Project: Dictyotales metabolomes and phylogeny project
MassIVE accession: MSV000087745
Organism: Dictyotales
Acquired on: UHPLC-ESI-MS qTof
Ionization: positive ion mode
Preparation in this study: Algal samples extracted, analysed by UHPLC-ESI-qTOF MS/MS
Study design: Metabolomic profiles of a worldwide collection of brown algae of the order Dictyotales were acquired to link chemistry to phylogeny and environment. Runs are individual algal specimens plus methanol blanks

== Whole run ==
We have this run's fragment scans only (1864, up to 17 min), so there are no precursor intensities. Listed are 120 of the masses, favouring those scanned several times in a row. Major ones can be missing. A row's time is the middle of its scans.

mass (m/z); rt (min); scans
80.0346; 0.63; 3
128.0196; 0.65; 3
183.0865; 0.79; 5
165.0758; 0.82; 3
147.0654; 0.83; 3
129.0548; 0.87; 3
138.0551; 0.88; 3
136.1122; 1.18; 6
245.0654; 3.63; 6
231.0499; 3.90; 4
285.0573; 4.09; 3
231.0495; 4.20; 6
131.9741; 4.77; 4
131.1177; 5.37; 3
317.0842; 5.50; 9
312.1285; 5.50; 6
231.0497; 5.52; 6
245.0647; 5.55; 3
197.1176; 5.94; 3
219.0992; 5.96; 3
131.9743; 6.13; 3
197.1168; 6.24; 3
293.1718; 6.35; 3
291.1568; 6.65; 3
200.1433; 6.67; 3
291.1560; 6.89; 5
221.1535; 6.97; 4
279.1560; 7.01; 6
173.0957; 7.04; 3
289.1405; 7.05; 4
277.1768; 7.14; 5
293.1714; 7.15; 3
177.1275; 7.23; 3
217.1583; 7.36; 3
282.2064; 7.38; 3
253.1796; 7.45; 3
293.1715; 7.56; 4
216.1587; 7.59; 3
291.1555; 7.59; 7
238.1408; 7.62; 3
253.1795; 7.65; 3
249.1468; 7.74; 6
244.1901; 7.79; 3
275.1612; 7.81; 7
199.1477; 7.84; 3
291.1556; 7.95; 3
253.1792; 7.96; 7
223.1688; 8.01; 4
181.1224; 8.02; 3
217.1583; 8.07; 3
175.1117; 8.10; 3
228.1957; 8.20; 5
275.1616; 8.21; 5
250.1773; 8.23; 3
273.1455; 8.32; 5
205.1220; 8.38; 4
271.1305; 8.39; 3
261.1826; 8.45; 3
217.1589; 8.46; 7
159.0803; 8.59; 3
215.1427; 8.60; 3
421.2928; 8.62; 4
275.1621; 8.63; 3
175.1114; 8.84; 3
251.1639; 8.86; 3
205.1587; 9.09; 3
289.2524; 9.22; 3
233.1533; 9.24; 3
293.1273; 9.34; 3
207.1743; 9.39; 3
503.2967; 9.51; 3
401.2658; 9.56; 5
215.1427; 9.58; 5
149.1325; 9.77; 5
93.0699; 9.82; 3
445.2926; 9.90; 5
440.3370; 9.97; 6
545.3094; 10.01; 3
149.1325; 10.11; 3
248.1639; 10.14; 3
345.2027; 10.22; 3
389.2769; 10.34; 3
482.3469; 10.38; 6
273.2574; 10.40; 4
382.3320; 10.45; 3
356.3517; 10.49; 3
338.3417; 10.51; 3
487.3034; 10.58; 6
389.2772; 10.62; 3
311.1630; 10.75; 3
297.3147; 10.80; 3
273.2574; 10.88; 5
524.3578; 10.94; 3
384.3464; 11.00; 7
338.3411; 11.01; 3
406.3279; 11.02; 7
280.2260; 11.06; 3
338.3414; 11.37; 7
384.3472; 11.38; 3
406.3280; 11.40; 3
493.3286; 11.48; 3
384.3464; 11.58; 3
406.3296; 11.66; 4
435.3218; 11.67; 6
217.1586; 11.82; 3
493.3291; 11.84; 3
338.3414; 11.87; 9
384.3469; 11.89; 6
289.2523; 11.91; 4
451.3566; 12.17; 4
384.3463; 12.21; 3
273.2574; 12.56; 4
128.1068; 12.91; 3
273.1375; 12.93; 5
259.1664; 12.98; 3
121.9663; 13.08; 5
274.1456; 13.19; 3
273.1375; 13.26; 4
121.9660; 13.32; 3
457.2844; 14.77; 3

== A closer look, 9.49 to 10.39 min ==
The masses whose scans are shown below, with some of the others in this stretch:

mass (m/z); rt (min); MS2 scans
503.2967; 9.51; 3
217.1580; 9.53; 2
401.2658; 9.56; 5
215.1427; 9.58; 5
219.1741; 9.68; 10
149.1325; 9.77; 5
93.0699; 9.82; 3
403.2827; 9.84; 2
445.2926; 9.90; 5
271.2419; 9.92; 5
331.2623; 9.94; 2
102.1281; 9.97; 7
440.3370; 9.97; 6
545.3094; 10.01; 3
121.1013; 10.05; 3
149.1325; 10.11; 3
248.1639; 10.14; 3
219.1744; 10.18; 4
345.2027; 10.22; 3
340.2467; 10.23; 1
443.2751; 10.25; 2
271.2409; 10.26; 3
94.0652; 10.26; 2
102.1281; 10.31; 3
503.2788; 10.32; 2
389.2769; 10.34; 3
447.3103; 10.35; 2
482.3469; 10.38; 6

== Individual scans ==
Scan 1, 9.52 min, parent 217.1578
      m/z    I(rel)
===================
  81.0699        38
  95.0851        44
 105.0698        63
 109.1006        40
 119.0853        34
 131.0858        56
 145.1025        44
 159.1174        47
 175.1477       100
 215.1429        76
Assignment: Composition C15H21O+; not identified further. (p = 1.00).
Fragment ions:
- 81.0699 C6H9+
- 95.0851 C7H11+
- 105.0698 C8H9+
- 109.1006 C8H13+
- 119.0853 C9H11+ loss of C6H10O
- 131.0858 C10H11+ loss of C5H10O
- 159.1174 C12H15+ loss of C3H6O
- 175.1477 C13H19+ loss of C2H2O

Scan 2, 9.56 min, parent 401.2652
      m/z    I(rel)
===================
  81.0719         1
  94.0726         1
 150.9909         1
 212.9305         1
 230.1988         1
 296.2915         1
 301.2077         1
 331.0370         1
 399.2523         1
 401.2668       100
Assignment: Composition C23H38NaO4+; not identified further. Another ion of the same compound would help confirm this.

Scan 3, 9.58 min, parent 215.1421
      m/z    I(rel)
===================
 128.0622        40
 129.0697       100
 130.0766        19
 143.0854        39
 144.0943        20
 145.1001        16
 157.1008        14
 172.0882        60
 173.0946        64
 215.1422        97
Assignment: C15H19O+; most likely C15H18O as [M+H]+. No structure assigned. (p = 0.82).
Fragment ions:
- 128.0622 C10H8+•
- 129.0697 C10H9+ loss of C5H10O
- 130.0766 C10H10+•
- 143.0854 C11H11+ loss of C4H8O
- 145.1001 C11H13+ loss of C4H6O
- 157.1008 C12H13+ loss of C3H6O
- 172.0882 C12H12O+•
- 215.1422 C15H19O+ (precursor)

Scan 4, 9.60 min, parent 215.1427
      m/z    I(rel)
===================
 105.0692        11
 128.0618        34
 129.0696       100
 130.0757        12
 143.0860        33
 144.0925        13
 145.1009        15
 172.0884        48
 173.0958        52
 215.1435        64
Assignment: Composition C15H19O+; not identified further. (p = 1.00).
Fragment ions:
- 105.0692 C8H9+
- 128.0618 C10H8+•
- 129.0696 C10H9+ loss of C5H10O
- 143.0860 C11H11+ loss of C4H8O
- 144.0925 C11H12+•
- 145.1009 C11H13+ loss of C4H6O
- 172.0884 C12H12O+•
- 173.0958 C12H13O+ loss of C3H6
- 215.1435 C15H19O+ (precursor)

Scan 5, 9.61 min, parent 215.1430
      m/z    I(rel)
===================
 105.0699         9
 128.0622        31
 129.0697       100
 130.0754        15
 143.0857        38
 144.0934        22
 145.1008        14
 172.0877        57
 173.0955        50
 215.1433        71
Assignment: Composition C15H19O+; not identified further. (p = 1.00).
Fragment ions:
- 105.0699 C8H9+
- 128.0622 C10H8+•
- 129.0697 C10H9+ loss of C5H10O
- 143.0857 C11H11+ loss of C4H8O
- 144.0934 C11H12+•
- 145.1008 C11H13+ loss of C4H6O
- 172.0877 C12H12O+•
- 173.0955 C12H13O+ loss of C3H6
- 215.1433 C15H19O+ (precursor)

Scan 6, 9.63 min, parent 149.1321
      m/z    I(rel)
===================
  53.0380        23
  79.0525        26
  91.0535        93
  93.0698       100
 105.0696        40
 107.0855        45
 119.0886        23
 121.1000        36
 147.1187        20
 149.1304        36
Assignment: Composition C11H17+; not identified further. May be an in-source fragment. (p = 0.93).
Fragment ions:
- 53.0380 C4H5+ loss of C7H12
- 91.0535 C7H7+ loss of C4H10
- 93.0698 C7H9+ loss of C4H8
- 105.0696 C8H9+ loss of C3H8
- 107.0855 C8H11+ loss of C3H6

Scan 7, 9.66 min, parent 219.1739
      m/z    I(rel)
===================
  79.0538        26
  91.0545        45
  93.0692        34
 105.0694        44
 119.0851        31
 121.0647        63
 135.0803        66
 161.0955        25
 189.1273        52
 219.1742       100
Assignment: Composition C15H23O+; not identified further. (p = 1.00).
Fragment ions:
- 79.0538 C6H7+
- 91.0545 C7H7+
- 93.0692 C7H9+
- 105.0694 C8H9+
- 119.0851 C9H11+
- 121.0647 C8H9O+ loss of C7H14
- 135.0803 C9H11O+ loss of C6H12
- 161.0955 C11H13O+ loss of C4H10
- 189.1273 C13H17O+ loss of C2H6
- 219.1742 C15H23O+ (precursor)

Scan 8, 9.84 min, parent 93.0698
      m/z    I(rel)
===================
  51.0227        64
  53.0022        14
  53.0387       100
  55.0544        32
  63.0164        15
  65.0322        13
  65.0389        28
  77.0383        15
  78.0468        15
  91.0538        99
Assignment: Composition C7H9+; not identified further. (p = 0.93).
Fragment ions:
- 51.0227 C4H3+ loss of C3H6
- 53.0387 C4H5+ loss of C3H4
- 55.0544 C4H7+ loss of C3H2
- 65.0389 C5H5+ loss of C2H4
- 77.0383 C6H5+ loss of CH4
- 78.0468 C6H6+•

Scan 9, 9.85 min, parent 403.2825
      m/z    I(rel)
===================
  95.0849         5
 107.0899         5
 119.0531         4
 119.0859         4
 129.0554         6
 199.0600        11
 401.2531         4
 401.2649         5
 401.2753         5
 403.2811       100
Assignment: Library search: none. No formula scored well. Small ions: 119.0859 C9H11+, 95.0849 C7H11+.

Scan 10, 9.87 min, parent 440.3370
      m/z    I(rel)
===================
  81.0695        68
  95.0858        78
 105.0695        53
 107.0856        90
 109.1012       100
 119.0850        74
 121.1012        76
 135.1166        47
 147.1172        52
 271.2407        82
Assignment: C25H46NO5+; most likely C25H42O5 as [M+NH4]+. No structure assigned. Another ion of the same compound would help confirm this. (p = 0.71).
Fragment ions:
- 81.0695 C6H9+
- 95.0858 C7H11+
- 105.0695 C8H9+
- 107.0856 C8H11+
- 109.1012 C8H13+
- 119.0850 C9H11+
- 121.1012 C9H13+
- 135.1166 C10H15+
- 147.1172 C11H15+

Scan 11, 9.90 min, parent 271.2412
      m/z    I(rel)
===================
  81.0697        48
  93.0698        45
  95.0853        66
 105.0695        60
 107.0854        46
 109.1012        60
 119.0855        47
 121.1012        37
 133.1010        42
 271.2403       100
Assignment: Composition C20H31+; not identified further. (p = 1.00).
Fragment ions:
- 81.0697 C6H9+
- 93.0698 C7H9+
- 95.0853 C7H11+
- 105.0695 C8H9+
- 107.0854 C8H11+
- 109.1012 C8H13+
- 119.0855 C9H11+
- 121.1012 C9H13+
- 133.1010 C10H13+
- 271.2403 C20H31+ (precursor)

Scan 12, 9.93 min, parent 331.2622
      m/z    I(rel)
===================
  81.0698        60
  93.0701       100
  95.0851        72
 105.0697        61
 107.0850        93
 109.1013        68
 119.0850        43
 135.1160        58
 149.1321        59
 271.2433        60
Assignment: Composition C22H35O2+; not identified further. (p = 1.00).
Fragment ions:
- 81.0698 C6H9+
- 93.0701 C7H9+
- 95.0851 C7H11+
- 105.0697 C8H9+
- 107.0850 C8H11+
- 109.1013 C8H13+
- 119.0850 C9H11+
- 135.1160 C10H15+
- 149.1321 C11H17+

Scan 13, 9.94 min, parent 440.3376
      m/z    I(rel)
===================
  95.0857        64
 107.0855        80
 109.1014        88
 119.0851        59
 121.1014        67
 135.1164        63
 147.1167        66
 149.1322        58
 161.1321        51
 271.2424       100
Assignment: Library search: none. No formula scored well. Small ions: 161.1321 C12H17+, 149.1322 C11H17+, 147.1167 C11H15+, 135.1164 C10H15+, 121.1014 C9H13+, 119.0851 C9H11+, 109.1014 C8H13+, 107.0855 C8H11+, 95.0857 C7H11+.

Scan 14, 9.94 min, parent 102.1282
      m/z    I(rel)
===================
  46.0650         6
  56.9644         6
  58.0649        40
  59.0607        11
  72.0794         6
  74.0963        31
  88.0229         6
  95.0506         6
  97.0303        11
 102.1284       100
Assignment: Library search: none. No formula scored well. Mass differences fit C2H4 to 74.0963, C4H8 to 46.0650. Small ions: 74.0963 C4H12N+, 58.0649 C3H8N+, 46.0650 C2H8N+.

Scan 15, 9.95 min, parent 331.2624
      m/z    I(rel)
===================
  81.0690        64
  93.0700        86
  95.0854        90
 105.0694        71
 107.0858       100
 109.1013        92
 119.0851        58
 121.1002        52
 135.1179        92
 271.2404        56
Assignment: C22H35O2+; most likely C22H34O2 as [M+H]+. No structure assigned. (p = 0.81).
Fragment ions:
- 81.0690 C6H9+
- 93.0700 C7H9+
- 95.0854 C7H11+
- 105.0694 C8H9+
- 107.0858 C8H11+
- 109.1013 C8H13+
- 119.0851 C9H11+
- 121.1002 C9H13+

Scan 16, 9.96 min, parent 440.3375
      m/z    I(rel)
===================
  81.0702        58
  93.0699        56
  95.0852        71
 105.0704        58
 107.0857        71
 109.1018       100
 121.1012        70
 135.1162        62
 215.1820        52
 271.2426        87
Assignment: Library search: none. No formula scored well. Small ions: 135.1162 C10H15+, 121.1012 C9H13+, 107.0857 C8H11+, 95.0852 C7H11+, 93.0699 C7H9+, 81.0702 C6H9+.

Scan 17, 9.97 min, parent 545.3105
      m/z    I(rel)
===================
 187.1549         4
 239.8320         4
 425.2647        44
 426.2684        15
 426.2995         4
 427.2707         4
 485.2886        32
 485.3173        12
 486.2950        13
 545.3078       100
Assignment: Best ion formula, uncertain: C31H45O8+. This scan alone may not settle the call.

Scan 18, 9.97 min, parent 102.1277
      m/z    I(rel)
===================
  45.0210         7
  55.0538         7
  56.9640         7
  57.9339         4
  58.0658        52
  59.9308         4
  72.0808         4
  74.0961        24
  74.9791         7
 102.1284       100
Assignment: C6H16N+; most likely C6H15N as [M+H]+. No structure assigned. This scan alone may not settle the call. (p = 0.91).
Ranked candidates for C6H15N [M+H]+:
- Triethylamine, CCN(CC)CC: 46%
- something else: 54%
Fragment ions:
- 55.0538 C4H7+
- 58.0658 C3H8N+ loss of C3H8
- 72.0808 C4H10N+ loss of C2H6
- 74.0961 C4H12N+ loss of C2H4
- 102.1284 C6H16N+ (precursor)

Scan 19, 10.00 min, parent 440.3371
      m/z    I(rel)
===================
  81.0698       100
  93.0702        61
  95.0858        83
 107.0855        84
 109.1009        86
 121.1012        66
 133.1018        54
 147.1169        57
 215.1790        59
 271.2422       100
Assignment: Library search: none. Candidate ion formulas, none certain: C25H46NO5+, score 0.20. Small ions: 147.1169 C11H15+, 121.1012 C9H13+, 109.1009 C8H13+, 107.0855 C8H11+, 95.0858 C7H11+, 93.0702 C7H9+, 81.0698 C6H9+.

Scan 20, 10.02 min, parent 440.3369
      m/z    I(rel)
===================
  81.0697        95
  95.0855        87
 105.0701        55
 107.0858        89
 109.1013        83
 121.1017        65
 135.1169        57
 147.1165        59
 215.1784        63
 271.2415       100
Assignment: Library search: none. Candidate ion formulas, none certain: C25H46NO5+, score 0.26. Small ions: 147.1165 C11H15+, 135.1169 C10H15+, 109.1013 C8H13+, 107.0858 C8H11+, 105.0701 C8H9+, 95.0855 C7H11+, 81.0697 C6H9+.

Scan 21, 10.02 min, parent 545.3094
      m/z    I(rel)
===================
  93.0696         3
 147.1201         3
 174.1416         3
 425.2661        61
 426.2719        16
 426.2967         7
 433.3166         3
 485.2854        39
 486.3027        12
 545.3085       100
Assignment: C31H45O8+; most likely C31H44O8 as [M+H]+. No structure assigned.

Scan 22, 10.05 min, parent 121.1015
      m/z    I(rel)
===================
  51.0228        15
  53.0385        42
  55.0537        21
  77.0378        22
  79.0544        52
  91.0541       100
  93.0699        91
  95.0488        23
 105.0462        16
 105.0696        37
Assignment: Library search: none. No formula scored well. Mass differences fit C2H4 to 93.0699, C3H6 to 79.0544, C5H8 to 53.0385. Small ions: 105.0696 C8H9+, 93.0699 C7H9+, 91.0541 C7H7+, 79.0544 C6H7+, 55.0537 C4H7+, 53.0385 C4H5+, 51.0228 C4H3+. Possible markers: 91.0541 (benzyl or tropylium).

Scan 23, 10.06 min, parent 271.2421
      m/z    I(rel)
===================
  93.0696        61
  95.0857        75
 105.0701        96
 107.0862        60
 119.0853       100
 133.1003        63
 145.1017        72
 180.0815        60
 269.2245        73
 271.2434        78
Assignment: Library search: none. Candidate ion formulas, none certain: C20H31+, score 0.33. Small ions: 119.0853 C9H11+, 105.0701 C8H9+, 95.0857 C7H11+, 93.0696 C7H9+.

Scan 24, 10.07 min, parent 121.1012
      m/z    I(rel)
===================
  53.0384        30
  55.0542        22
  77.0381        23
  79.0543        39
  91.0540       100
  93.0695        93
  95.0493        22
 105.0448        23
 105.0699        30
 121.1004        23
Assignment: Best ion formula, uncertain: C9H13+. (p = 0.71).
Fragment ions:
- 53.0384 C4H5+ loss of C5H8
- 55.0542 C4H7+ loss of C5H6
- 77.0381 C6H5+ loss of C3H8
- 79.0543 C6H7+ loss of C3H6
- 91.0540 C7H7+ loss of C2H6
- 93.0695 C7H9+ loss of C2H4
- 105.0699 C8H9+ loss of CH4
- 121.1004 C9H13+ (precursor)

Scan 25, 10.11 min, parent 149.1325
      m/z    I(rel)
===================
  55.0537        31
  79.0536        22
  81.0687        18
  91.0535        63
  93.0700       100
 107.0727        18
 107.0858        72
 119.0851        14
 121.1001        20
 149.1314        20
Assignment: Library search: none. No formula scored well. Mass differences fit C3H6 to 107.0858, C4H8 to 93.0700. Small ions: 119.0851 C9H11+, 107.0858 C8H11+, 93.0700 C7H9+, 79.0536 C6H7+, 55.0537 C4H7+.

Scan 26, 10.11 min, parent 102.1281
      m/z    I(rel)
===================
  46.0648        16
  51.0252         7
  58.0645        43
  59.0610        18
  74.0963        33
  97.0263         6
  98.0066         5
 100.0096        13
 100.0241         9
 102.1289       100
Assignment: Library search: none. No formula scored well. Mass differences fit C2H4 to 74.0963, C4H8 to 46.0648. Small ions: 74.0963 C4H12N+, 46.0648 C2H8N+.

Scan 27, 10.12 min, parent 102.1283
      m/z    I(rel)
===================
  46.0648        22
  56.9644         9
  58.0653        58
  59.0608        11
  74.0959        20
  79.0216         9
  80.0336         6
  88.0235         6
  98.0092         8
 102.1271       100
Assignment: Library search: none. No formula scored well. Mass differences fit C4H8 to 46.0648. Small ions: 74.0959 C4H12N+, 58.0653 C3H8N+, 46.0648 C2H8N+.

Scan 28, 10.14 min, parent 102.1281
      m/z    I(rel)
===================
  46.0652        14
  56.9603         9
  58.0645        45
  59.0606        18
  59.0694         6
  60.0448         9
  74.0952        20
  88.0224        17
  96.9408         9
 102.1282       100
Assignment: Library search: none. No formula scored well. Mass differences fit C4H8 to 46.0652. Small ions: 46.0652 C2H8N+.

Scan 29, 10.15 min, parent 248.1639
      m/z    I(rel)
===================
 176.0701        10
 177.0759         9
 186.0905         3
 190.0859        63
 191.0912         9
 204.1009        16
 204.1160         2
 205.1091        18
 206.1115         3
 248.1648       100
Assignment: C15H22NO2+; most likely C15H21NO2 as [M+H]+. No structure assigned. (p = 0.95).
Fragment ions:
- 176.0701 C10H10NO2+ loss of C5H12
- 186.0905 C12H12NO+
- 190.0859 C11H12NO2+ loss of C4H10
- 204.1009 C12H14NO2+ loss of C3H8
- 205.1091 C12H15NO2+•
- 248.1648 C15H22NO2+ (precursor)

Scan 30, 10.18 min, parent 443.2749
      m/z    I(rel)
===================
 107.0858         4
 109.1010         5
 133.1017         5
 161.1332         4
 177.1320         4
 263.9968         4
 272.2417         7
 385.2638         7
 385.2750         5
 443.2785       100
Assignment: Best ion formula, uncertain: C25H40NaO5+.

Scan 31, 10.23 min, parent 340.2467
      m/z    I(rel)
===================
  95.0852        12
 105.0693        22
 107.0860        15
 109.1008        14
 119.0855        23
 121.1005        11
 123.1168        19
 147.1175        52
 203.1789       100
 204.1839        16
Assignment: C19H34NO4+; most likely C19H30O4 as [M+NH4]+. No structure assigned. (p = 0.98).
Fragment ions:
- 95.0852 C7H11+
- 105.0693 C8H9+
- 107.0860 C8H11+
- 109.1008 C8H13+
- 119.0855 C9H11+
- 121.1005 C9H13+
- 123.1168 C9H15+
- 147.1175 C11H15+
- 203.1789 C15H23+

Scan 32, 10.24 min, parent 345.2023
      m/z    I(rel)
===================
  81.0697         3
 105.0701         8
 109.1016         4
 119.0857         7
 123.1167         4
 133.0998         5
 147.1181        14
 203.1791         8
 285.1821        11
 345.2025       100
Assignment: Appears at about the same time as scan 31, and the two masses fit one molecule, C19H30O4, as [M+NH4]+ there and [M+Na]+ here. That would make the ion C19H30NaO4+.
Fragment ions:
- 81.0697 C6H9+
- 105.0701 C8H9+
- 109.1016 C8H13+
- 119.0857 C9H11+
- 123.1167 C9H15+
- 203.1791 C15H23+
- 285.1821 C17H26NaO2+ loss of C2H4O2
- 345.2025 C19H30NaO4+ (precursor)

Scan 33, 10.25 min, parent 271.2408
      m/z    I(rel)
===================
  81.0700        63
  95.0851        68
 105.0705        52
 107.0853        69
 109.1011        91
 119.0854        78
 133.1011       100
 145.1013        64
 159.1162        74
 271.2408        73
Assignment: Composition C20H31+; not identified further. (p = 1.00).
Fragment ions:
- 81.0700 C6H9+
- 95.0851 C7H11+
- 105.0705 C8H9+
- 107.0853 C8H11+
- 109.1011 C8H13+
- 119.0854 C9H11+
- 133.1011 C10H13+
- 145.1013 C11H13+
- 159.1162 C12H15+
- 271.2408 C20H31+ (precursor)

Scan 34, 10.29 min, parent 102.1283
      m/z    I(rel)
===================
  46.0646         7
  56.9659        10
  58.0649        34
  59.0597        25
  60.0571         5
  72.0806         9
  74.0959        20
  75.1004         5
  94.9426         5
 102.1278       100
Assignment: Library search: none. No formula scored well. Small ions: 74.0959 C4H12N+, 72.0806 C4H10N+, 58.0649 C3H8N+, 46.0646 C2H8N+.

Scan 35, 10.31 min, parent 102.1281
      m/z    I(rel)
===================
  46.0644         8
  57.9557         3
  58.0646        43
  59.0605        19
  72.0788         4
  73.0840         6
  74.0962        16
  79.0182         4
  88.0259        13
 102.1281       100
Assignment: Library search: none. No formula scored well. Mass differences fit C2H4 to 74.0962. Small ions: 74.0962 C4H12N+, 58.0646 C3H8N+.

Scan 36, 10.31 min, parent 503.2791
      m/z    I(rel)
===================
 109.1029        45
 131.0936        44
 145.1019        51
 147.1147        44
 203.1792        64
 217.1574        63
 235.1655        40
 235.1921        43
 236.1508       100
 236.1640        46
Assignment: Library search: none. No formula scored well.

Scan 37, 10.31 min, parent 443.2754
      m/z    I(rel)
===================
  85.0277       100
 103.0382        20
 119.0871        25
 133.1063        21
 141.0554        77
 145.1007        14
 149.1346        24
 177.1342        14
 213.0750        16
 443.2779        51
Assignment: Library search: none. No formula scored well. Small ions: 145.1007 C11H13+.

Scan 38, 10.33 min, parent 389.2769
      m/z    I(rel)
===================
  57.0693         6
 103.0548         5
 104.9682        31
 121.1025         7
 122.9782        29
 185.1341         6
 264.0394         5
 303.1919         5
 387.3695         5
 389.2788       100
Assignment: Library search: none. No formula scored well. Small ions: 57.0693 C4H9+.

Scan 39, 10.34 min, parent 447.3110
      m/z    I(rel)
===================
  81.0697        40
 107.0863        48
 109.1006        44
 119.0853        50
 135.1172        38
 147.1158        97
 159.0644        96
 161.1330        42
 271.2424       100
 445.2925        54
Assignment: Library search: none. No formula scored well. Small ions: 135.1172 C10H15+, 119.0853 C9H11+, 109.1006 C8H13+, 81.0697 C6H9+.

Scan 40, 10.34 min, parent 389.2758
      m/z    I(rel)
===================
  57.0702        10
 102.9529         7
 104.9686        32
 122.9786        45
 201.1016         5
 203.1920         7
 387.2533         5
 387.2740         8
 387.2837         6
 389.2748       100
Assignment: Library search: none. No formula scored well. Small ions: 57.0702 C4H9+.

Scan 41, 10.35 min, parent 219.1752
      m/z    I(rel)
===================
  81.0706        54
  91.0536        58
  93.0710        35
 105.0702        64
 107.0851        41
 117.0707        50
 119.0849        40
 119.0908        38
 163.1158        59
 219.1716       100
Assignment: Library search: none. No formula scored well. Small ions: 119.0849 C9H11+, 107.0851 C8H11+, 105.0702 C8H9+, 91.0536 C7H7+. Possible markers: 91.0536 (benzyl or tropylium).

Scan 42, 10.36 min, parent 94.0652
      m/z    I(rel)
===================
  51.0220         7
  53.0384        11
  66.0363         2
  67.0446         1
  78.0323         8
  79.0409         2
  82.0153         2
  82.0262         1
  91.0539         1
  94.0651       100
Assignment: Composition C6H8N+; not identified further. This scan alone may not settle the call. (p = 0.97).
Fragment ions:
- 51.0220 C4H3+ loss of C2H5N
- 53.0384 C4H5+ loss of C2H3N
- 79.0409 C5H5N+•
- 94.0651 C6H8N+ (precursor)

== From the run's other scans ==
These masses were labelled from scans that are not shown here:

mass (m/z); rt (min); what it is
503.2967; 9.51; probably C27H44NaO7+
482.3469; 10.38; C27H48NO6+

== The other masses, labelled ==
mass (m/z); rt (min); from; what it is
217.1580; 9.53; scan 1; C15H21O+
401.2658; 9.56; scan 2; probably C23H38NaO4+
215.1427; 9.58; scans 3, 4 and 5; probably C15H18O [M+H]+
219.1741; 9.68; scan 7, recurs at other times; C15H23O+ (perhaps background, or a peak's tail)
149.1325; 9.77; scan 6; probably C11H17+
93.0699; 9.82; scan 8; C7H9+
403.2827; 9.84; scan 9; not assigned
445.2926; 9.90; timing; probably [M+Na]+ of the molecule that gives 440.3370 (C25H42O5)
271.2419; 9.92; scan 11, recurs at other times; C20H31+ (perhaps background, or a peak's tail)
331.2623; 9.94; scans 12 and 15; probably C22H34O2 [M+H]+
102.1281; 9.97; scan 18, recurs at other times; probably C6H15N [M+H]+ (perhaps background, or a peak's tail)
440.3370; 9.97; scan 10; probably C25H42O5 [M+NH4]+
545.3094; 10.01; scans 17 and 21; probably C31H44O8 [M+H]+
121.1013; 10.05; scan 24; tentatively C9H13+
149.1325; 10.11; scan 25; not assigned
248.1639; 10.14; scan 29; probably C15H21NO2 [M+H]+
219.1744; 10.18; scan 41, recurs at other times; not assigned (perhaps background, or a peak's tail)
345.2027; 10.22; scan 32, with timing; probably [M+Na]+ of the molecule that gives 340.2467 (C19H30O4)
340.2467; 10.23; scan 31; probably C19H30O4 [M+NH4]+
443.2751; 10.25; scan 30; tentatively C25H40NaO5+
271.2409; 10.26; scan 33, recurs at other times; C20H31+ (perhaps background, or a peak's tail)
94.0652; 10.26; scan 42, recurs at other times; probably C6H8N+ (perhaps background, or a peak's tail)
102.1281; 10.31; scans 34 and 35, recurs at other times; not assigned (perhaps background, or a peak's tail)
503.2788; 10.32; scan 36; not assigned
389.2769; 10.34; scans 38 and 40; not assigned
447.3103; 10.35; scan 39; not assigned

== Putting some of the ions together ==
- At 9.97 min, 2 masses probably come from one molecule, C25H42O5: 440.3370 [M+NH4]+ and 445.2926 [M+Na]+.
- At 10.23 min, 2 masses probably come from one molecule, C19H30O4: 340.2467 [M+NH4]+ and 345.2027 [M+Na]+.